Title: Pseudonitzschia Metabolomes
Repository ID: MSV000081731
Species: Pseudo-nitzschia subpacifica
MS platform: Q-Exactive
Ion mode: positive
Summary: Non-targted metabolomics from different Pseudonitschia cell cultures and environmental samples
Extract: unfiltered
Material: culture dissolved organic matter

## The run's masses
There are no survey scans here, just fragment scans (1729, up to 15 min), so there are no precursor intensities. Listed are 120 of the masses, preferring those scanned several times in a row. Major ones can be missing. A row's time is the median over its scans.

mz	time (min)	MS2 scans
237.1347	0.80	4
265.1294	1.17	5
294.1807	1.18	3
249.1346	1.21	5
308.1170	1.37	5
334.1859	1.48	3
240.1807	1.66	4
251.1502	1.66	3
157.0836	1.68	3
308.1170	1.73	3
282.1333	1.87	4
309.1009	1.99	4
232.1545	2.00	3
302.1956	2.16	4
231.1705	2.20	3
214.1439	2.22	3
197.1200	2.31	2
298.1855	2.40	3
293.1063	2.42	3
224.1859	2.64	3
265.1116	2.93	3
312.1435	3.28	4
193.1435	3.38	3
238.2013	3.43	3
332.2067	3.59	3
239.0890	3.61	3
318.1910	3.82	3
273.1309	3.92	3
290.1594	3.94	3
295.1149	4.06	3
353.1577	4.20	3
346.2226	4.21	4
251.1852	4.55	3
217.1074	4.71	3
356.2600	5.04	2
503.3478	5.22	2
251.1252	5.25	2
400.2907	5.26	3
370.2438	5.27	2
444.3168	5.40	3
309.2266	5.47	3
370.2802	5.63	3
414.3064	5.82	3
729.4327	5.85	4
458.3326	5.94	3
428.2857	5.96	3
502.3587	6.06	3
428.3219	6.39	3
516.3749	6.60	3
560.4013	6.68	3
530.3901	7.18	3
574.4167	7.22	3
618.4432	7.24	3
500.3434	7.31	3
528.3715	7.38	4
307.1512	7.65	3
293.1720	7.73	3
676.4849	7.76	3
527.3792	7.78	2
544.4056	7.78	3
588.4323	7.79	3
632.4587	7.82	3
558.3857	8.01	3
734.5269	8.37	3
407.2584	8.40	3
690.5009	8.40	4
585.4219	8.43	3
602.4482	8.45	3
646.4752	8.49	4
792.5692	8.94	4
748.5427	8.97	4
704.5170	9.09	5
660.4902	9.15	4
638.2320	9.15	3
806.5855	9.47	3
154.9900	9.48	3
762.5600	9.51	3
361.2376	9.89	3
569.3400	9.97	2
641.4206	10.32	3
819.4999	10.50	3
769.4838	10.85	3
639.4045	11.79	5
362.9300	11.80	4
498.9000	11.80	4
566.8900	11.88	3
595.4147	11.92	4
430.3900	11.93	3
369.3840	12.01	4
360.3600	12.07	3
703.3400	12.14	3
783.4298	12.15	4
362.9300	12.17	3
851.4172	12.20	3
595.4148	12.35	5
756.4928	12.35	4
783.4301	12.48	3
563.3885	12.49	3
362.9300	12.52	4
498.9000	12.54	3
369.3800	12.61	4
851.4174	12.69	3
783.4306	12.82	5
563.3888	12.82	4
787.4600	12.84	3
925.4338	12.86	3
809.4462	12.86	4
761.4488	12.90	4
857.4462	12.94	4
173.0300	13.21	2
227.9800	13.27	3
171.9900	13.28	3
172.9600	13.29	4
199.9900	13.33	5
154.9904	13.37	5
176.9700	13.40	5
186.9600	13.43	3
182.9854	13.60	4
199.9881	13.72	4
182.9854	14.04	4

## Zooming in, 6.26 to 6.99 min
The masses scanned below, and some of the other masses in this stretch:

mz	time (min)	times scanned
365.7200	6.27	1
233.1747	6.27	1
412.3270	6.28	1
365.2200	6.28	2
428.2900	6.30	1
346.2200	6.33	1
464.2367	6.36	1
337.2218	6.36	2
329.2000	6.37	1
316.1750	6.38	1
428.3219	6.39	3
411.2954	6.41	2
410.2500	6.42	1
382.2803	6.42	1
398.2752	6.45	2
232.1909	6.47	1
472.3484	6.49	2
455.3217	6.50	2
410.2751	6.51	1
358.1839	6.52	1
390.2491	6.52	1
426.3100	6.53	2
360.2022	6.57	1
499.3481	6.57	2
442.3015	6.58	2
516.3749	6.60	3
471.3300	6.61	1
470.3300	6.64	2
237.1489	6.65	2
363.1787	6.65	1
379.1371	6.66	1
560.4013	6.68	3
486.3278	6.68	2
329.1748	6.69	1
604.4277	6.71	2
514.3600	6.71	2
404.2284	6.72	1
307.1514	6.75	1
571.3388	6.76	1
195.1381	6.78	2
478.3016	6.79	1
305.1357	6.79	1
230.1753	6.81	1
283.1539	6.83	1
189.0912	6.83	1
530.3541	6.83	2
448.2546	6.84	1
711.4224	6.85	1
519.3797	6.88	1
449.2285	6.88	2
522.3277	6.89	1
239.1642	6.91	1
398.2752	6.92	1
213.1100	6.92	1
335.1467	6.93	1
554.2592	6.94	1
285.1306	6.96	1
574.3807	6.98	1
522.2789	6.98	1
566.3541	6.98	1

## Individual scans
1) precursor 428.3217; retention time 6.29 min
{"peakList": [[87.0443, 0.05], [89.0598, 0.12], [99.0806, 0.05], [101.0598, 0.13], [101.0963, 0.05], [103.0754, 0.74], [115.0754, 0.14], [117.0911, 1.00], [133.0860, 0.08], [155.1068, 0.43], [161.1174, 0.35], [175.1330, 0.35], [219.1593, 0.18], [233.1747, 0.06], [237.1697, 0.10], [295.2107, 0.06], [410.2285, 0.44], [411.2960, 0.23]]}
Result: Likely formula C20H42O8 ([M+NH4]+, ion C20H46NO8+).

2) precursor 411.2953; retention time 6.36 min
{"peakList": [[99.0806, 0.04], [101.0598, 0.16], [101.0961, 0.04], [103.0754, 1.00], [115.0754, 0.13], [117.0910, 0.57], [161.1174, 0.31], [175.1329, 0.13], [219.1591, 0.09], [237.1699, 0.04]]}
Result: Comes out with scan 1, and the two masses fit one molecule, C20H42O8, as [M+NH4]+ there and [M+H]+ here. So this ion is probably C20H43O8+.

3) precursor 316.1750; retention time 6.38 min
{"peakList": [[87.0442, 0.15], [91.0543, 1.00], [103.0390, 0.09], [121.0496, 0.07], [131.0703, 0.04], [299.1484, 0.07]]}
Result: Fragment formulas: 299.1484 C15H23O6+, 121.0496 C4H9O4+, 103.0390 C4H7O3+, 91.0543 C7H7+, 87.0442 C4H7O2+. Likely formula C15H22O6 ([M+NH4]+, ion C15H26NO6+). Likely class: Benzene and substituted derivatives.
Ranked candidates for C15H22O6 [M+NH4]+:
benzyl 2-[2-[2-(2-hydroxyethoxy)ethoxy]ethoxy]acetate, O=C(COCCOCCOCCO)OCc1ccccc1 (0.18)
2-[2-[2-(2-phenylmethoxyethoxy)ethoxy]ethoxy]acetic acid, O=C(O)COCCOCCOCCOCc1ccccc1 (0.18)
none of these (0.64)

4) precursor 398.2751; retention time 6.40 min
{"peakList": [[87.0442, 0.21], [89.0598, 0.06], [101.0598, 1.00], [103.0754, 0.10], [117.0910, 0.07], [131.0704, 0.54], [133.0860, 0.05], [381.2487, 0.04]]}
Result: Peaks explained: 131.0704 C6H11O3+, 101.0598 C5H9O2+, 87.0442 C4H7O2+. Likely formula C18H36O8 ([M+NH4]+, ion C18H40NO8+).

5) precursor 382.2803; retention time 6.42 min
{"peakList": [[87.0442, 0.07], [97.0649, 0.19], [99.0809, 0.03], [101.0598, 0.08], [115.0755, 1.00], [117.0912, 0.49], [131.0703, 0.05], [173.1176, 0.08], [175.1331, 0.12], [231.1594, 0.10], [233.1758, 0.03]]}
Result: Likely formula C18H36O7 ([M+NH4]+, ion C18H40NO7+).
Ranked candidates for C18H36O7 [M+NH4]+:
CC(O)COC(C)COC(C)COC(C)COC(C)COCC1CO1 (in silico) (0.07)
CC(O)COC(C)COCC(C)OCC(C)OCC1COC(C)(C)O1 (0.04)
CC(=O)COCC(C)OCC(C)OCC(C)OCC(C)OCC(C)O (in silico) (0.03)
none of these (0.86)

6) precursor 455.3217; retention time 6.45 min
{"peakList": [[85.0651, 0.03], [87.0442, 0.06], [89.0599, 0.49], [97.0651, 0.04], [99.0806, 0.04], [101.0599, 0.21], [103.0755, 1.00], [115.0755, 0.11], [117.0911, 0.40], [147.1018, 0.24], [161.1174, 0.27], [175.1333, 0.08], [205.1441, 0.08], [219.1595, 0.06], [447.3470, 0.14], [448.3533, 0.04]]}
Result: Likely formula C22H46O9 ([M+H]+, ion C22H47O9+).
Ranked candidates for C22H46O9 [M+H]+:
OCCCOCCCOCCCOCCCOCCCOCCCOCCOCCO (in silico) (0.06)
CC(CO)OCC(C)OCC(C)OCC(C)OCC(C)OCC(C)OCCOCCO (in silico) (0.05)
none of these (0.89)

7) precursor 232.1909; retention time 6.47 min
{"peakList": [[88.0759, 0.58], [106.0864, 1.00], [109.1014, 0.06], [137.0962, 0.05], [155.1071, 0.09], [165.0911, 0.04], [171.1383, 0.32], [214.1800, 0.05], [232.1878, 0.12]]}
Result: Fragments: 171.1383 C10H19O2+, 106.0864 C4H12NO2+, 88.0759 C4H10NO+. The ion is C12H26NO3+.

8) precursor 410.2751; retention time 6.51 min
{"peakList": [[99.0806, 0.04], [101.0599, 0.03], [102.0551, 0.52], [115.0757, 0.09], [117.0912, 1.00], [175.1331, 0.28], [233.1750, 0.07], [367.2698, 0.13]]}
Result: Peaks explained: 117.0912 C6H13O2+, 102.0551 C4H8NO2+. Best ion formula, uncertain: C19H40NO8+.

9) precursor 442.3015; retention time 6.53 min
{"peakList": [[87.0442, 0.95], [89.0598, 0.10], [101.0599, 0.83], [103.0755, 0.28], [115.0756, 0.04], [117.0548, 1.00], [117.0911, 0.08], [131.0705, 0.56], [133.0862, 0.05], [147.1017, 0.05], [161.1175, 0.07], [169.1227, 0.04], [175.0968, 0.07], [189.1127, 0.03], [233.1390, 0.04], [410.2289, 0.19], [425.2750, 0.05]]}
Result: Fragment formulas: 131.0705 C6H11O3+, 117.0548 C5H9O3+, 101.0599 C5H9O2+, 87.0442 C4H7O2+. Likely formula C20H40O9 ([M+NH4]+, ion C20H44NO9+).

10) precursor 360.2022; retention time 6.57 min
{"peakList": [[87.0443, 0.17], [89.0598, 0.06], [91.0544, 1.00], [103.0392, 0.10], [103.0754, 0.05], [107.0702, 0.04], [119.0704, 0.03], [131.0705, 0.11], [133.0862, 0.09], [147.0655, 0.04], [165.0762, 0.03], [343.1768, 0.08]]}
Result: Assigned product ions: 131.0705 C6H11O3+, 91.0544 C7H7+, 87.0443 C4H7O2+. Likely formula C17H26O7 ([M+NH4]+, ion C17H30NO7+).
Ranked candidates for C17H26O7 [M+NH4]+:
O=C(COCCOCCOCCOCCO)OCc1ccccc1 (0.11)
O=C(O)COCCOCCOCCOCCOCc1ccccc1 (0.08)
none of these (0.81)

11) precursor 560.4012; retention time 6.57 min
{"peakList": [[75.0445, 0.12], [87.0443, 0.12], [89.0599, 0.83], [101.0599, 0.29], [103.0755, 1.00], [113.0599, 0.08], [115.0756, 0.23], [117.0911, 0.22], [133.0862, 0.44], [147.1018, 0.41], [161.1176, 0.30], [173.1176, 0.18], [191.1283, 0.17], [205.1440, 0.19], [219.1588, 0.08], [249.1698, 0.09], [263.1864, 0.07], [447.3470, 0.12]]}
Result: Peaks explained: 147.1018 C7H15O3+, 133.0862 C6H13O3+, 103.0755 C5H11O2+, 89.0599 C4H9O2+. Likely formula C26H54O11 ([M+NH4]+, ion C26H58NO11+).

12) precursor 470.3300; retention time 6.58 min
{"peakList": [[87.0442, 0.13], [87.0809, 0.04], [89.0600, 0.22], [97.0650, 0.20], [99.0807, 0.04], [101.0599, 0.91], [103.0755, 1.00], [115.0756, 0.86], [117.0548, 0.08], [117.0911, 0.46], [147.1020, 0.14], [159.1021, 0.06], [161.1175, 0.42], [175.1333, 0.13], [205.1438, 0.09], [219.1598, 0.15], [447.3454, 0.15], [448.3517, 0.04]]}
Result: Small ions: 161.1175 C8H17O3+, 117.0911 C6H13O2+, 115.0756 C6H11O2+, 103.0755 C5H11O2+, 101.0599 C5H9O2+. Ranked ion formulas (unconfirmed): C26H48NO4S+, score 0.73. The first would be C26H47NO4S as [M+H]+.

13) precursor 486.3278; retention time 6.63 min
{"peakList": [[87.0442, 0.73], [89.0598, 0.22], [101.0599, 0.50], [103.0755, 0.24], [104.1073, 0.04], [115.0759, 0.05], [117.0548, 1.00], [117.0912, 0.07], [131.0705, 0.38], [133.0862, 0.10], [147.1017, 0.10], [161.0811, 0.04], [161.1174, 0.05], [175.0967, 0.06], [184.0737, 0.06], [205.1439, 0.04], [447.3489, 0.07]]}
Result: Likely formula C22H44O10 ([M+NH4]+, ion C22H48NO10+). Likely class: Carboxylic acids and derivatives.
Ranked candidates for C22H44O10 [M+NH4]+:
COCCOCCOCCOCCOCCOCCOCCOCCC(=O)OC(C)(C)C (0.16)
CCCCOCCOCCOCCOCCOCCOCCOCCOCCC(=O)OC (0.11)
CCOC(=O)CCOCCOCCOCCOCCOCCOCCOCCOC(C)C (0.05)
none of these (0.68)

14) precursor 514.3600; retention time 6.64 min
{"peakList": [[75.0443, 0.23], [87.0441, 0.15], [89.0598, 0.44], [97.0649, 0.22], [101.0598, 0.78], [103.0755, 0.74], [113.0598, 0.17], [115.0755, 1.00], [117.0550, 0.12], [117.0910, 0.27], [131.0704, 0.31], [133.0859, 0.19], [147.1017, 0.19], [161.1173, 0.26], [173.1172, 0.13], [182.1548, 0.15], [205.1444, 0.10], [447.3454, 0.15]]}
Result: Small ions: 131.0704 C6H11O3+, 115.0755 C6H11O2+, 103.0755 C5H11O2+, 101.0598 C5H9O2+, 89.0598 C4H9O2+.

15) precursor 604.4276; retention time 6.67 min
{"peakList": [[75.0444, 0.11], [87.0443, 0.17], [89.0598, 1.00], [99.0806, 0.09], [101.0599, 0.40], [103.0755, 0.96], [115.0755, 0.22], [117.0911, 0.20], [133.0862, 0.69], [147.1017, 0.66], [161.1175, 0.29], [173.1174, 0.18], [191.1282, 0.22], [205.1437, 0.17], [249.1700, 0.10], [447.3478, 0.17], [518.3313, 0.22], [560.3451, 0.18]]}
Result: Peaks explained: 133.0862 C6H13O3+, 103.0755 C5H11O2+, 89.0598 C4H9O2+. Likely formula C28H58O12 ([M+NH4]+, ion C28H62NO12+).

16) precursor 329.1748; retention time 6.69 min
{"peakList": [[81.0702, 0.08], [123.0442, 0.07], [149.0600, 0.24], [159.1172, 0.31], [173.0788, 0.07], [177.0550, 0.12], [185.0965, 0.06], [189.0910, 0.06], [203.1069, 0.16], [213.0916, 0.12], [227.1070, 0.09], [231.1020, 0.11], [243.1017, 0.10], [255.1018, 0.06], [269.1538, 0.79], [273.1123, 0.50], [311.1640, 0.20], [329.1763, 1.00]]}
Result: Peaks explained: 273.1123 C16H17O4+, 269.1538 C18H21O2+, 159.1172 C12H15+. The ion is C20H25O4+.

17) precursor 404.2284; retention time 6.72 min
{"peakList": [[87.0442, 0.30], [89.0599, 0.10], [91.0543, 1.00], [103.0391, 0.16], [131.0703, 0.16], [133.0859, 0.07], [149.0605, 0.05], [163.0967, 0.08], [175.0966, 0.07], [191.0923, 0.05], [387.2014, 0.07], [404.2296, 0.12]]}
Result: Likely formula C19H30O8 ([M+NH4]+, ion C19H34NO8+).
Ranked candidates for C19H30O8 [M+NH4]+:
O=C(COCCOCCOCCOCCOCCO)OCc1ccccc1 (0.34)
O=C(O)COCCOCCOCCOCCOCCOCc1ccccc1 (0.28)
none of these (0.38)

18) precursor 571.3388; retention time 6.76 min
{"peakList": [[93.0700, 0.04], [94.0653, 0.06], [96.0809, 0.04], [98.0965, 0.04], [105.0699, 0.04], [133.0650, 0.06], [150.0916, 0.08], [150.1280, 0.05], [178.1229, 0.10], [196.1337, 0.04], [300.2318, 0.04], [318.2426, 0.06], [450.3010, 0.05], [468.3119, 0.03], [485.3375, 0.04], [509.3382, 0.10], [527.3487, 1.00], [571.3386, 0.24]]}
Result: Likely formula C32H46N2O7 ([M+H]+, ion C32H47N2O7+).

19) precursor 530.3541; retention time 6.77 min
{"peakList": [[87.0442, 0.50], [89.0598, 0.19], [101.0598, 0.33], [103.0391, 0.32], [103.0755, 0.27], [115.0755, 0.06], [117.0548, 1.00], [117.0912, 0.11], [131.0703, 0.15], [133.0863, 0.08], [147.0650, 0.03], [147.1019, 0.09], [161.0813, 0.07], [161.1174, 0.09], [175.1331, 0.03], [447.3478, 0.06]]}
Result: Likely formula C24H48O11 ([M+NH4]+, ion C24H52NO11+).
Ranked candidates for C24H48O11 [M+NH4]+:
COCCOCCOCCOCCOCCOCCOCCOCCOCCC(=O)OC(C)(C)C (0.09)
CCCCOCCOCCOCCOCCOCCOCCOCCOCCOCCC(=O)OC (0.05)
none of these (0.86)

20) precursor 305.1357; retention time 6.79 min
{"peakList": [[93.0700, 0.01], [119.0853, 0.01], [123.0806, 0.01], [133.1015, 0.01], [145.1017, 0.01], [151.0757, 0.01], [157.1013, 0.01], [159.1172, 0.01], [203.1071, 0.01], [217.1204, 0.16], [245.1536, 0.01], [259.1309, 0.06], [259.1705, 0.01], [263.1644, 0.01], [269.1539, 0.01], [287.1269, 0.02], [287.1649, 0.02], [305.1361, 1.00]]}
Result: Likely formula C15H22O5 ([M+Na]+, ion C15H22NaO5+).
Ranked candidates for C15H22O5 [M+Na]+:
artemisinin, CC1CCC2C(C)C(=O)OC3OC4(C)CCC1C32OO4 (0.19)
CC(=O)C1CCC(C)C2CCC3(C)OC(OC=O)C12O3 (0.08)
CC1CCC2(O)C(C)(O)C(=O)OC23CC(C)(C)C2OC123 (0.04)
none of these (0.69)

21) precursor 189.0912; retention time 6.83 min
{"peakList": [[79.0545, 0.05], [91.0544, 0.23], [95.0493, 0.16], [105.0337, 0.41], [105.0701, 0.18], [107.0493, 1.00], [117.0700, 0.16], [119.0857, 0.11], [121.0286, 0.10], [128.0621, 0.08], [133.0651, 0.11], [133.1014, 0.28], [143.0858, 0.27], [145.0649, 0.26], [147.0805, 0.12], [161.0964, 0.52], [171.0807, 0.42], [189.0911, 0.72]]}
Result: The ion is C12H13O2+.

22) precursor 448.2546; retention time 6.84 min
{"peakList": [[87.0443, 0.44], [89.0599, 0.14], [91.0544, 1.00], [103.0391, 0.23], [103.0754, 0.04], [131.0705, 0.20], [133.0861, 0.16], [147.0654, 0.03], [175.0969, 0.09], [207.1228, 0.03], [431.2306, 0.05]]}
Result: Likely formula C21H34O9 ([M+NH4]+, ion C21H38NO9+). Likely class: Benzene and substituted derivatives.
Ranked candidates for C21H34O9 [M+NH4]+:
O=C(O)COCCOCCOCCOCCOCCOCCOCc1ccccc1 (0.29)
O=C(COCCOCCOCCOCCOCCOCCO)OCc1ccccc1 (in silico) (0.09)
none of these (0.62)

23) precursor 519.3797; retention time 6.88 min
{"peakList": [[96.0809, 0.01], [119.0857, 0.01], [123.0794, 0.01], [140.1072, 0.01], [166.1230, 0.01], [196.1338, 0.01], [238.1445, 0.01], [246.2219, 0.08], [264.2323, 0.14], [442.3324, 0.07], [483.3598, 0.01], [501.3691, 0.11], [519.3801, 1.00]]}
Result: The ion is C30H51N2O5+.

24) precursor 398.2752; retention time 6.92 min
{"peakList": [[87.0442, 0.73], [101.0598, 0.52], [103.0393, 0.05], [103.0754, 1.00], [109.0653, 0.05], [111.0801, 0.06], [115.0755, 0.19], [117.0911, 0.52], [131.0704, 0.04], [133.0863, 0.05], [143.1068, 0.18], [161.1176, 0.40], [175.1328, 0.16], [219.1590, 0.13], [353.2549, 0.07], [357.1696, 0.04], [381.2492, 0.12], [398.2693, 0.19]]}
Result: Assigned ions: 161.1176 C8H17O3+, 117.0911 C6H13O2+, 115.0755 C6H11O2+, 103.0754 C5H11O2+, 101.0598 C5H9O2+, 87.0442 C4H7O2+. Likely formula C18H36O8 ([M+NH4]+, ion C18H40NO8+).

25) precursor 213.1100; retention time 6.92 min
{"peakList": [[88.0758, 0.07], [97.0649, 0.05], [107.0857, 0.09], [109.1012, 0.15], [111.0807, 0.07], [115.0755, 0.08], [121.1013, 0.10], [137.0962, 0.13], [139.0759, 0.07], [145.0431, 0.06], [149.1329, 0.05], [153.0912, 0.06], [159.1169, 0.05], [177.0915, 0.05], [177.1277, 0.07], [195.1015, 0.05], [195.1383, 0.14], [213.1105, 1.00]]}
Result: Best ion formula, uncertain: C9H18NaO4+.

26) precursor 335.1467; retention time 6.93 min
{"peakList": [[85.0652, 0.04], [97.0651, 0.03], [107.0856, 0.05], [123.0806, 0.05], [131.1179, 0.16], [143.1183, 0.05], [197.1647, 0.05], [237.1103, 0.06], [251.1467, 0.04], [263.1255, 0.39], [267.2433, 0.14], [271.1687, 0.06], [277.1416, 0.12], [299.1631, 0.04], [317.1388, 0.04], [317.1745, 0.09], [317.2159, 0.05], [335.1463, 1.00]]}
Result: Likely formula C16H24O6 ([M+Na]+, ion C16H24NaO6+).

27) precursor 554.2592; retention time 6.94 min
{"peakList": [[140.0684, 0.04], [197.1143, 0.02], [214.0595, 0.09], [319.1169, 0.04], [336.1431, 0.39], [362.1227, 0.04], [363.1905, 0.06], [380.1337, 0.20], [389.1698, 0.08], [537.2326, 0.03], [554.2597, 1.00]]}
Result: Unknown.

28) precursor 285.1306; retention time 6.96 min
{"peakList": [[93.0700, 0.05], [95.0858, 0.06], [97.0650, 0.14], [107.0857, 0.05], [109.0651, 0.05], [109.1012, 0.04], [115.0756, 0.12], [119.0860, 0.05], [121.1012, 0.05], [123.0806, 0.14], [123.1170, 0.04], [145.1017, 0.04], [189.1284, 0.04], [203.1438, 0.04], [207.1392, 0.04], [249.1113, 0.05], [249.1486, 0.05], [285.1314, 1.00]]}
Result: Best ion formula, uncertain: C12H22NaO6+. This ion alone may not settle the call.

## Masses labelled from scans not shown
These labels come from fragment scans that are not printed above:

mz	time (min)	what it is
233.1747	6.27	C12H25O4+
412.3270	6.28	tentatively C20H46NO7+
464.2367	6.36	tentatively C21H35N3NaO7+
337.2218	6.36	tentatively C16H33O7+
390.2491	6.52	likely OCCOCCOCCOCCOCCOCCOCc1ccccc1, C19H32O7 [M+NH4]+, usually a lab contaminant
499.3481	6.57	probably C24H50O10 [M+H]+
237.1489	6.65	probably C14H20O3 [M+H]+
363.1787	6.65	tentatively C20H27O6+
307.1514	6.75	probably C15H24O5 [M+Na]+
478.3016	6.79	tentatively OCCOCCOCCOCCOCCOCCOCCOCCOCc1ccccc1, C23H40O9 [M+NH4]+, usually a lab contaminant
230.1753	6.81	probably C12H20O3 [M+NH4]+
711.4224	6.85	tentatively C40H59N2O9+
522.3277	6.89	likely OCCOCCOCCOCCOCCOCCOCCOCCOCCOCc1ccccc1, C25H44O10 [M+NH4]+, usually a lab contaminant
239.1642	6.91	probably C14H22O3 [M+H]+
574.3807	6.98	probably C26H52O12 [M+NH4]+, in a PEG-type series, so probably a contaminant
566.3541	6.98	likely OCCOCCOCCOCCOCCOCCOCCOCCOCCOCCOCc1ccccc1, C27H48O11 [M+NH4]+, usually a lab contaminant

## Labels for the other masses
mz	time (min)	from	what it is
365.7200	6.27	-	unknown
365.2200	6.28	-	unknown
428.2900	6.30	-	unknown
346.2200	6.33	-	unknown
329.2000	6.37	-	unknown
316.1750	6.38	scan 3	probably C15H22O6 [M+NH4]+
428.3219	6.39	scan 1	probably C20H42O8 [M+NH4]+, in a PEG-type series, so probably a contaminant
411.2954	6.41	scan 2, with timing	probably [M+H]+ of the molecule that gives 428.3219 (C20H42O8), in a PEG-type series, so probably a contaminant
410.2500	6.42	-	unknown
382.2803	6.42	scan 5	probably C18H36O7 [M+NH4]+
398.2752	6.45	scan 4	probably C18H36O8 [M+NH4]+, in a PEG-type series, so probably a contaminant
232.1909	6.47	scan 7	C12H26NO3+
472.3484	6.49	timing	probably [M+NH4]+ of the molecule that gives 455.3217 (C22H46O9)
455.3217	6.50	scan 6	probably C22H46O9 [M+H]+
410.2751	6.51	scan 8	tentatively C19H40NO8+
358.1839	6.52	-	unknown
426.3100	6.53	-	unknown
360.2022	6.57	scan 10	probably C17H26O7 [M+NH4]+
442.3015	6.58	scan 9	probably C20H40O9 [M+NH4]+, in a PEG-type series, so probably a contaminant
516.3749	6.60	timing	probably [M+NH4]+ of the molecule that gives 499.3481 (C24H50O10)
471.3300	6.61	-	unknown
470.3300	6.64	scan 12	unknown
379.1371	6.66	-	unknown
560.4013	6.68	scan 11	probably C26H54O11 [M+NH4]+, in a PEG-type series, so probably a contaminant
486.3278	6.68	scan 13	probably C22H44O10 [M+NH4]+, in a PEG-type series, so probably a contaminant
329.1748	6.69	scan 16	C20H25O4+
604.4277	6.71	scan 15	probably C28H58O12 [M+NH4]+, in a PEG-type series, so probably a contaminant
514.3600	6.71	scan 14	unknown
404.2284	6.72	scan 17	probably C19H30O8 [M+NH4]+
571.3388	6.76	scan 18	probably C32H46N2O7 [M+H]+
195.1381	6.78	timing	probably [M+H-H2O]+ of the molecule that gives 230.1753 (C12H20O3)
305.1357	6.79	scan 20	probably C15H22O5 [M+Na]+
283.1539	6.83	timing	probably [M+H]+ of the molecule that gives 305.1357 (C15H22O5)
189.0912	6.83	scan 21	C12H13O2+
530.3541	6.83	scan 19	probably C24H48O11 [M+NH4]+, in a PEG-type series, so probably a contaminant
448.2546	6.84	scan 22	probably C21H34O9 [M+NH4]+
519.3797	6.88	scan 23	C30H51N2O5+
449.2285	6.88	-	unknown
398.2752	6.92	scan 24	probably C18H36O8 [M+NH4]+, in a PEG-type series, so probably a contaminant
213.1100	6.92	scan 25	tentatively C9H18NaO4+
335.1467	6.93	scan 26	probably C16H24O6 [M+Na]+
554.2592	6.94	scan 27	unknown
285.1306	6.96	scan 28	tentatively C12H22NaO6+
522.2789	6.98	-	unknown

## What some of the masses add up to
- At 6.39 min, 2 masses probably come from one molecule, C20H42O8, in a PEG-type series, so probably a contaminant: 428.3219 [M+NH4]+ and 411.2954 [M+H]+.
- At 6.50 min, 2 masses probably come from one molecule, C22H46O9: 455.3217 [M+H]+ and 472.3484 [M+NH4]+.
- At 6.57 min, 2 masses probably come from one molecule, C24H50O10: 499.3481 [M+H]+ and 516.3749 [M+NH4]+.
- At 6.79 min, 2 masses probably come from one molecule, C15H22O5: 305.1357 [M+Na]+ and 283.1539 [M+H]+.
- At 6.81 min, 2 masses probably come from one molecule, C12H20O3: 230.1753 [M+NH4]+ and 195.1381 [M+H-H2O]+.